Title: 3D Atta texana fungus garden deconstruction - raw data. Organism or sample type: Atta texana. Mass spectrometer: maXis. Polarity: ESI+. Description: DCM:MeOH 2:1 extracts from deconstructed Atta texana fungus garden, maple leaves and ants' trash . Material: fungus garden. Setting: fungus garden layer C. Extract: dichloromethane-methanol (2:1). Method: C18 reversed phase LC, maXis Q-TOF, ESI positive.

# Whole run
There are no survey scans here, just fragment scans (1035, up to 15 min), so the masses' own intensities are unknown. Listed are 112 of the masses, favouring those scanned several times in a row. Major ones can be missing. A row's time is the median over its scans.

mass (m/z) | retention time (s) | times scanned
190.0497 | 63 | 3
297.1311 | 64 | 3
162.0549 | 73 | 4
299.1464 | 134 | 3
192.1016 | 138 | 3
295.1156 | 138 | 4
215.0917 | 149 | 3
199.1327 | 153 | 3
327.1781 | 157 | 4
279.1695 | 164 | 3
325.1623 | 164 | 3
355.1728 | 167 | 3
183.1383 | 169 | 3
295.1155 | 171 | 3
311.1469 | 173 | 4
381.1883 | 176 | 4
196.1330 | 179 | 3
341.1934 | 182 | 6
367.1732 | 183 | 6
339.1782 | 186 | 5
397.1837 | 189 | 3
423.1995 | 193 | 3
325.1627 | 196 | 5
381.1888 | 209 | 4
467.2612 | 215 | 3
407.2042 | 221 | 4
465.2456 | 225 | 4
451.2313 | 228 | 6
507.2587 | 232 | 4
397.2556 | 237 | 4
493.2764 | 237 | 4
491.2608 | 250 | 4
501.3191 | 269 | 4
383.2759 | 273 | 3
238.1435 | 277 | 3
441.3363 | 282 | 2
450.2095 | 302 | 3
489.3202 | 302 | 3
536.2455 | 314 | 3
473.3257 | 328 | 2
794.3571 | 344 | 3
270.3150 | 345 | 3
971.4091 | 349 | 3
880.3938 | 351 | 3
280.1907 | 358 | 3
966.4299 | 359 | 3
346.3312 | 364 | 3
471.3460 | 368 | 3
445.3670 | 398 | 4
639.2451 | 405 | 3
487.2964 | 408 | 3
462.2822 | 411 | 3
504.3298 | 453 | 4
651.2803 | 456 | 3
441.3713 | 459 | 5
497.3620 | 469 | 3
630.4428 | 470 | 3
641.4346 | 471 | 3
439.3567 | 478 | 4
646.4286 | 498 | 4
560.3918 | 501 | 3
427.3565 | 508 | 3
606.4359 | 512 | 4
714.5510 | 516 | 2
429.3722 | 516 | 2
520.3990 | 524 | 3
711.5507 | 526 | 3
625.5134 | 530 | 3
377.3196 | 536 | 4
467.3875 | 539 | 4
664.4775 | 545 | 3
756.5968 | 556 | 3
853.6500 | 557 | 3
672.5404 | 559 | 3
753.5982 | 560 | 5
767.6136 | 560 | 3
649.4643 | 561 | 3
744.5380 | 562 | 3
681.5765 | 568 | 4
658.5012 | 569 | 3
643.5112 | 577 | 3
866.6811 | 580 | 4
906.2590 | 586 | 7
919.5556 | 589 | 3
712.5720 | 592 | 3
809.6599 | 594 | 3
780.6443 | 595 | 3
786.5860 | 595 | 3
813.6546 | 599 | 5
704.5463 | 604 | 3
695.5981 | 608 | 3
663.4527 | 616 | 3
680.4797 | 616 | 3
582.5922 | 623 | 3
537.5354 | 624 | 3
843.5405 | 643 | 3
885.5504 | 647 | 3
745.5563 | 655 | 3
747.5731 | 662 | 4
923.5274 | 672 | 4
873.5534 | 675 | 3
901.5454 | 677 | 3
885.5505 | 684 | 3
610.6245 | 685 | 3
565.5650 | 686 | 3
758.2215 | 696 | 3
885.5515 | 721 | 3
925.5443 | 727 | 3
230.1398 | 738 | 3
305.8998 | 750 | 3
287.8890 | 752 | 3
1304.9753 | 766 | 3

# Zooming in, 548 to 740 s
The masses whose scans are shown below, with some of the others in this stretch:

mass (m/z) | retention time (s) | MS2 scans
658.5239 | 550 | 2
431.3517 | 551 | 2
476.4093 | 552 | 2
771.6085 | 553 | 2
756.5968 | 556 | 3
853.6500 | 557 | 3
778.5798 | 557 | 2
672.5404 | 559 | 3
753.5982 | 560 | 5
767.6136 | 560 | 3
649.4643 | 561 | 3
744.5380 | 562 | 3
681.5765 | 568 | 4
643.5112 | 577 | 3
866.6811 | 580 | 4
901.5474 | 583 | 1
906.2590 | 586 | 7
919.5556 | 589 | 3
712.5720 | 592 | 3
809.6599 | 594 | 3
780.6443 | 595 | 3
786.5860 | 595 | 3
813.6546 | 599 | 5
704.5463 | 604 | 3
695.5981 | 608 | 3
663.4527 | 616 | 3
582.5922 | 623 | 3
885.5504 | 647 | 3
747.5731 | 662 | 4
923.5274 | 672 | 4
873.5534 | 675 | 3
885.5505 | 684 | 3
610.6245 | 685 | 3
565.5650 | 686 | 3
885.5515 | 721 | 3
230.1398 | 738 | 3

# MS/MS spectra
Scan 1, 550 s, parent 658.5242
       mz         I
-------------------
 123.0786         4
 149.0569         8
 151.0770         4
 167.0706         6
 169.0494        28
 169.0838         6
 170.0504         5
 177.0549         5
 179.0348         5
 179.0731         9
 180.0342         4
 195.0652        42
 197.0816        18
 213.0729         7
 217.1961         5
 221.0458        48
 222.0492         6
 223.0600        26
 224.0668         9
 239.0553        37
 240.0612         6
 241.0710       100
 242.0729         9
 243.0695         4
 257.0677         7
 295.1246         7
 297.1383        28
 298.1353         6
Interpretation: Best ion formula, uncertain: C37H72NO8+.
Peaks: 167.0706: C9H11O3+; 169.0494: C8H9O4+; 177.0549: C10H9O3+; 195.0652: C10H11O4+; 197.0816: C10H13O4+; 223.0600: C11H11O5+; 239.0553: C11H11O6+; 241.0710: C11H13O6+

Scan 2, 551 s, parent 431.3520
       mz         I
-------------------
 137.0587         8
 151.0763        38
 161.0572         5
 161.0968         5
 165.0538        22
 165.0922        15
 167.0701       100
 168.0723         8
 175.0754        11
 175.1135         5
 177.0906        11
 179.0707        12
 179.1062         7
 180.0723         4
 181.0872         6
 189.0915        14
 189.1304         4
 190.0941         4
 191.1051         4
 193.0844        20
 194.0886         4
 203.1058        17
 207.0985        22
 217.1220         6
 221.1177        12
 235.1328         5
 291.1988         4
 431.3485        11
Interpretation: Ion C28H47O3+, likely [M+H]+ of C28H46O3; structure open.
Peaks: 137.0587: C8H9O2+; 161.0968: C11H13O+; 165.0538: C9H9O3+; 167.0701: C9H11O3+; 175.0754: C11H11O2+; 177.0906: C11H13O2+; 179.0707: C10H11O3+; 179.1062: C11H15O2+; 189.0915: C12H13O2+; 203.1058: C13H15O2+; 217.1220: C14H17O2+; 221.1177: C13H17O3+; 235.1328: C14H19O3+; 431.3485: C28H47O3+ (precursor)
Possible structures for C28H46O3 [M+H]+ (probability): 0.11 CC1=C(C)C2=C(CCC(C)(CCCC(C)CCCC(C)CCCC(C)C)O2)C(=O)C1=O; 0.06 CC(=CCC1=C(O)C(C)=C(C)C(=O)C1=O)CCCC(C)CCCC(C)CCCC(C)C; 0.05 Cc1c(O)cc2c(c1C)OC(C)(CCCC(C)CCCC(C)CCCC(C)C)CC2=O; 0.03 Cc1c(O)cc2c(c1C=O)OC(C)(CCCC(C)CCCC(C)CCCC(C)C)CC2; 0.75 something else

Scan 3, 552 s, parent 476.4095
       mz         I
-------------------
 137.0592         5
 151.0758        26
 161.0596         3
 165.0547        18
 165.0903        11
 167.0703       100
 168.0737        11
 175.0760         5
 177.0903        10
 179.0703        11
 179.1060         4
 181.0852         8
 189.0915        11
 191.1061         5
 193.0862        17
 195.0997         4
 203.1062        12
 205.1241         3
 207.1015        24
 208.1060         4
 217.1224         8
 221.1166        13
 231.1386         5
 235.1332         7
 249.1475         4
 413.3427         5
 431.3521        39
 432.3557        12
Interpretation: Best ion formula, uncertain: C30H54NO3+. This scan alone may not settle the call.
Peaks: 137.0592: C8H9O2+; 151.0758: C9H11O2+; 165.0547: C9H9O3+; 165.0903: C10H13O2+; 167.0703: C9H11O3+; 175.0760: C11H11O2+; 177.0903: C11H13O2+; 179.0703: C10H11O3+; 179.1060: C11H15O2+; 181.0852: C10H13O3+; 189.0915: C12H13O2+; 191.1061: C12H15O2+; 193.0862: C11H13O3+; 203.1062: C13H15O2+; 207.1015: C12H15O3+; 217.1224: C14H17O2+; 221.1166: C13H17O3+; 231.1386: C15H19O2+; 235.1332: C14H19O3+; 413.3427: C28H45O2+; 431.3521: C28H47O3+

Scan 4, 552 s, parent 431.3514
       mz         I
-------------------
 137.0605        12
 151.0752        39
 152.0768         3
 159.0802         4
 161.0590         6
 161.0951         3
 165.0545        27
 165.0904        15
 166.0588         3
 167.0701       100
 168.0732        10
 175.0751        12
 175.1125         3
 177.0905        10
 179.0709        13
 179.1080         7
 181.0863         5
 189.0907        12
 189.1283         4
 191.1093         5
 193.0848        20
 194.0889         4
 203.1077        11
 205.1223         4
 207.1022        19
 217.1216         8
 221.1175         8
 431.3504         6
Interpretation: Best ion formula, uncertain: C28H47O3+.
Peaks: 137.0605: C8H9O2+; 151.0752: C9H11O2+; 159.0802: C11H11O+; 161.0590: C10H9O2+; 165.0545: C9H9O3+; 165.0904: C10H13O2+; 167.0701: C9H11O3+; 175.0751: C11H11O2+; 177.0905: C11H13O2+; 179.0709: C10H11O3+; 181.0863: C10H13O3+; 189.0907: C12H13O2+; 193.0848: C11H13O3+; 207.1022: C12H15O3+; 217.1216: C14H17O2+; 221.1175: C13H17O3+; 431.3504: C28H47O3+ (precursor)

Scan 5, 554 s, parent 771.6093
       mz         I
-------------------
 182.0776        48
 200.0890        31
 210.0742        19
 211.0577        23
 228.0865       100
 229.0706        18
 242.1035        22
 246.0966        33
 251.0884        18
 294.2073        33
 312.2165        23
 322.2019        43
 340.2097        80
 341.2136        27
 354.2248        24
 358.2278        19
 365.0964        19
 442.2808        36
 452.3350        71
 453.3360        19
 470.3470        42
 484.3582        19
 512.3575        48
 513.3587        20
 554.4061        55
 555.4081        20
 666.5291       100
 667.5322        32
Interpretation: Ion C43H83N2O9+, likely [M+NH4]+ of C43H79NO9; structure open.
Peaks: 228.0865: C10H14NO5+; 229.0706: C10H13O6+; 242.1035: C14H14N2O2+•; 246.0966: C10H16NO6+; 251.0884: C8H15N2O7+; 294.2073: C17H28NO3+; 312.2165: C17H30NO4+; 322.2019: C18H28NO4+; 358.2278: C26H30O+•; 442.2808: C23H40NO7+; 452.3350: C26H46NO5+; 470.3470: C26H48NO6+; 512.3575: C28H50NO7+; 554.4061: C31H56NO7+; 666.5291: C39H72NO7+

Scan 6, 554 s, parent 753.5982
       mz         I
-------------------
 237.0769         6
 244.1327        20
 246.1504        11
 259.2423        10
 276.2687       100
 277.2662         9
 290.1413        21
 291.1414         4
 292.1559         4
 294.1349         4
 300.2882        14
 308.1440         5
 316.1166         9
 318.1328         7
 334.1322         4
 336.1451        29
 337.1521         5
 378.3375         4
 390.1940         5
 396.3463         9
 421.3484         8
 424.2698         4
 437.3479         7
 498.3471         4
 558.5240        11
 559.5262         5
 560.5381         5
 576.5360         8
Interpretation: A weak lead: HexCer 37:4;O2, C43H77NO8, [M+NH4]+.
Peaks: 244.1327: C15H18NO2+; 259.2423: C19H31+; 276.2687: C19H34N+; 290.1413: C19H18N2O+•; 294.1349: C15H20NO5+; 300.2882: C18H38NO2+; 316.1166: C17H18NO5+; 318.1328: C17H20NO5+; 336.1451: C17H22NO6+; 396.3463: C24H46NO3+; 437.3479: C23H49O7+; 558.5240: C37H68NO2+; 560.5381: C37H70NO2+; 576.5360: C37H70NO3+

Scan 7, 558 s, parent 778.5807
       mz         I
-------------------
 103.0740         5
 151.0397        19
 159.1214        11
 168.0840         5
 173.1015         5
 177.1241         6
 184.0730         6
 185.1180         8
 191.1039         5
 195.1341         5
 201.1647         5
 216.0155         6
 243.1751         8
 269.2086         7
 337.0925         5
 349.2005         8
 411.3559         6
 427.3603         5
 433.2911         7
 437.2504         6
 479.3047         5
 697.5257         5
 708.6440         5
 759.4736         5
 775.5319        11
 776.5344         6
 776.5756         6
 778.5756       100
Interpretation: Best ion formula, uncertain: C43H81NNaO9+. This scan alone may not settle the call.

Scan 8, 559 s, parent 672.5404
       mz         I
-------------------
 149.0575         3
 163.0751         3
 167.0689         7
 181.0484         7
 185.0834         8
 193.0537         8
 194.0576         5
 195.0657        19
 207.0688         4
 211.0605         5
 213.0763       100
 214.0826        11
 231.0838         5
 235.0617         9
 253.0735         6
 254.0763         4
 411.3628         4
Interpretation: Best ion formula, uncertain: C38H74NO8+.
Peaks: 195.0657: C10H11O4+; 211.0605: C10H11O5+; 213.0763: C10H13O5+

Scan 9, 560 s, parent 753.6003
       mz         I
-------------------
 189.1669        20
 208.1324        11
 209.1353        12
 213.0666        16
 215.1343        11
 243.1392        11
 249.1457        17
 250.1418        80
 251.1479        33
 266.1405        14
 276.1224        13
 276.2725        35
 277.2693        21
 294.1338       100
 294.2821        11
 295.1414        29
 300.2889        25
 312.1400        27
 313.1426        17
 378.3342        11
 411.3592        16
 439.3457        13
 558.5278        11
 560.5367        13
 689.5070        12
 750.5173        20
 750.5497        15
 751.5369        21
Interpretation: A weak lead: HexCer 37:4;O2, C43H77NO8, [M+NH4]+. This scan alone may not settle the call.
Peaks: 208.1324: C12H18NO2+; 213.0666: C12H9N2O2+; 266.1405: C17H18N2O+•; 276.1224: C15H18NO4+; 294.1338: C15H20NO5+; 295.1414: C15H21NO5+•; 300.2889: C18H38NO2+; 313.1426: C19H21O4+; 411.3592: C24H47N2O3+; 560.5367: C37H70NO2+

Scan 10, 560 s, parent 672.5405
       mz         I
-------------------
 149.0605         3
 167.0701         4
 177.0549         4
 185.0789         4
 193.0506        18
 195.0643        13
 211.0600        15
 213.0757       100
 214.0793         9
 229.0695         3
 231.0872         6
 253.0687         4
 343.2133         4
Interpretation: Best ion formula, uncertain: C38H74NO8+.
Peaks: 167.0701: C9H11O3+; 177.0549: C10H9O3+; 195.0643: C10H11O4+; 211.0600: C10H11O5+; 213.0757: C10H13O5+; 231.0872: C10H15O6+

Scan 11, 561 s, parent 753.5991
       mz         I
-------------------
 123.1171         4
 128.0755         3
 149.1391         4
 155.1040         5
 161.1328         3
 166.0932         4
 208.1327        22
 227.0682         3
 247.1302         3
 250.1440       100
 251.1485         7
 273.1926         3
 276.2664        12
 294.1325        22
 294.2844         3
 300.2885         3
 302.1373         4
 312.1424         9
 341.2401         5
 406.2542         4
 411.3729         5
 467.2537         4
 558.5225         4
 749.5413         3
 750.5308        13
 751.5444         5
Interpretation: A weak lead: HexCer 37:4;O2, C43H77NO8, [M+NH4]+.
Peaks: 208.1327: C12H18NO2+; 250.1440: C14H20NO3+; 294.1325: C15H20NO5+; 312.1424: C15H22NO6+; 411.3729: C28H47N2+

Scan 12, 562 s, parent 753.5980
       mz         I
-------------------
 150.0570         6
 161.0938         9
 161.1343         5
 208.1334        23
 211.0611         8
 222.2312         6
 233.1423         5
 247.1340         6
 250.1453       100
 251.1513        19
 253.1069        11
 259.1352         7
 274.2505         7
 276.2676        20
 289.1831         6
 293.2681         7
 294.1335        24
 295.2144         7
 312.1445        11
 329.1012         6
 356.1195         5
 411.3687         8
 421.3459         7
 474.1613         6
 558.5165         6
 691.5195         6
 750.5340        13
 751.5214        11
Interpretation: A weak lead: HexCer 37:4;O2, C43H77NO8, [M+NH4]+.
Peaks: 208.1334: C12H18NO2+; 250.1453: C17H18N2+•; 253.1069: C13H17O5+; 276.2676: C19H34N+; 294.1335: C15H20NO5+; 312.1445: C15H22NO6+

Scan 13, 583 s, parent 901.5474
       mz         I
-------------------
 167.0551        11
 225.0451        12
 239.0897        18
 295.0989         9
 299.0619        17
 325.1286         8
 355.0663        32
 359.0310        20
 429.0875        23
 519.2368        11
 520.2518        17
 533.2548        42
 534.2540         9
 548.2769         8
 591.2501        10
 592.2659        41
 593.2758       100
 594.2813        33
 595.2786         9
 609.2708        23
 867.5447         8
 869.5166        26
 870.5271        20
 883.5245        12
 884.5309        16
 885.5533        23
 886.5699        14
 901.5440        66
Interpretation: The ion is C55H73N4O7+. Likely class: Tetrapyrroles and derivatives.
Peaks: 167.0551: C5H11O6+; 239.0897: C10H13N3O4+•; 299.0619: C10H11N4O7+; 355.0663: C16H11N4O6+; 520.2518: C37H32N2O+•; 591.2501: C36H35N2O6+; 592.2659: C37H38NO6+; 593.2758: C35H37N4O5+; 609.2708: C35H37N4O6+; 869.5166: C54H69N4O6+; 870.5271: C54H70N4O6+•; 901.5440: C55H73N4O7+ (precursor)

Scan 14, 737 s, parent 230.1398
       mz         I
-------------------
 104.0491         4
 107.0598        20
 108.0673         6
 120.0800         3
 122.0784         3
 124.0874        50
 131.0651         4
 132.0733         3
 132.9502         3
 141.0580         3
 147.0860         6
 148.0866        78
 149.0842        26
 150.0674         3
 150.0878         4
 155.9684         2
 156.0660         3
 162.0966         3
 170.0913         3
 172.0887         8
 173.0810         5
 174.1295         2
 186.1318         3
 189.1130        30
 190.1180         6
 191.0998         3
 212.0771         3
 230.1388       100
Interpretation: The ion is C12H16N5+. Likely class: Diazines.
Peaks: 104.0491: C7H6N+; 107.0598: C6H7N2+; 120.0800: C8H10N+; 124.0874: C6H10N3+; 148.0866: C8H10N3+; 189.1130: C10H13N4+; 230.1388: C12H16N5+ (precursor)

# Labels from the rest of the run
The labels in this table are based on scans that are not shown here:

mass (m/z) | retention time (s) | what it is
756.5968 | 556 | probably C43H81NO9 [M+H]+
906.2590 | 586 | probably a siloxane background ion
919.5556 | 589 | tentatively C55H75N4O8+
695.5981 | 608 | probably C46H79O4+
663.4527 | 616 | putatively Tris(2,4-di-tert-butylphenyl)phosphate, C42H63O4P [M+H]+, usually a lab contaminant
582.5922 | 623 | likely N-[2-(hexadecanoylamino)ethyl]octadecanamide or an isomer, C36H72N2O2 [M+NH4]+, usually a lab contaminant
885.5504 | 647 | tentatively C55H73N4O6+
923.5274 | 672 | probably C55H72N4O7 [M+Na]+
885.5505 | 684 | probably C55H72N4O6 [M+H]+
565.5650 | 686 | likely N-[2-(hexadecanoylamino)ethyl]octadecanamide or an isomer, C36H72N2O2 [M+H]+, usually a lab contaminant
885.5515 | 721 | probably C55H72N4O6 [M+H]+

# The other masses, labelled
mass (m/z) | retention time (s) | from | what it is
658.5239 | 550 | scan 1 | tentatively C37H72NO8+
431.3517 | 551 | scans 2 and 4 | probably C28H46O3 [M+H]+
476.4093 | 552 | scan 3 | tentatively C30H54NO3+
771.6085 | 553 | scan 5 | probably C43H79NO9 [M+NH4]+
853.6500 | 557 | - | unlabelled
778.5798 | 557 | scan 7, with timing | probably [M+Na]+ of the molecule that gives 756.5968 (C43H81NO9)
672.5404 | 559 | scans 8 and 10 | tentatively C38H74NO8+
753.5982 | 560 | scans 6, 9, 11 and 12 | tentatively HexCer 37:4;O2, C43H77NO8 [M+NH4]+
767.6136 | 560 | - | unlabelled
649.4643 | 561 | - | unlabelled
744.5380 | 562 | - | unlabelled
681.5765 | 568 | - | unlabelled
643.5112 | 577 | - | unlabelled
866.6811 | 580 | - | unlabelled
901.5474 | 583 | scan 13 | C55H73N4O7+
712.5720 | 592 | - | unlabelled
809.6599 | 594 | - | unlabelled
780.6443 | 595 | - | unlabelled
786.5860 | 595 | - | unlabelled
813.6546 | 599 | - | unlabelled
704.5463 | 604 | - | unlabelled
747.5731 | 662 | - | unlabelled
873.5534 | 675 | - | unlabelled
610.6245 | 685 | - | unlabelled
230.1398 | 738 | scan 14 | C12H16N5+

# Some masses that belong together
- At 556 s, 2 masses probably come from one molecule, C43H81NO9: 756.5968 [M+H]+ and 778.5798 [M+Na]+.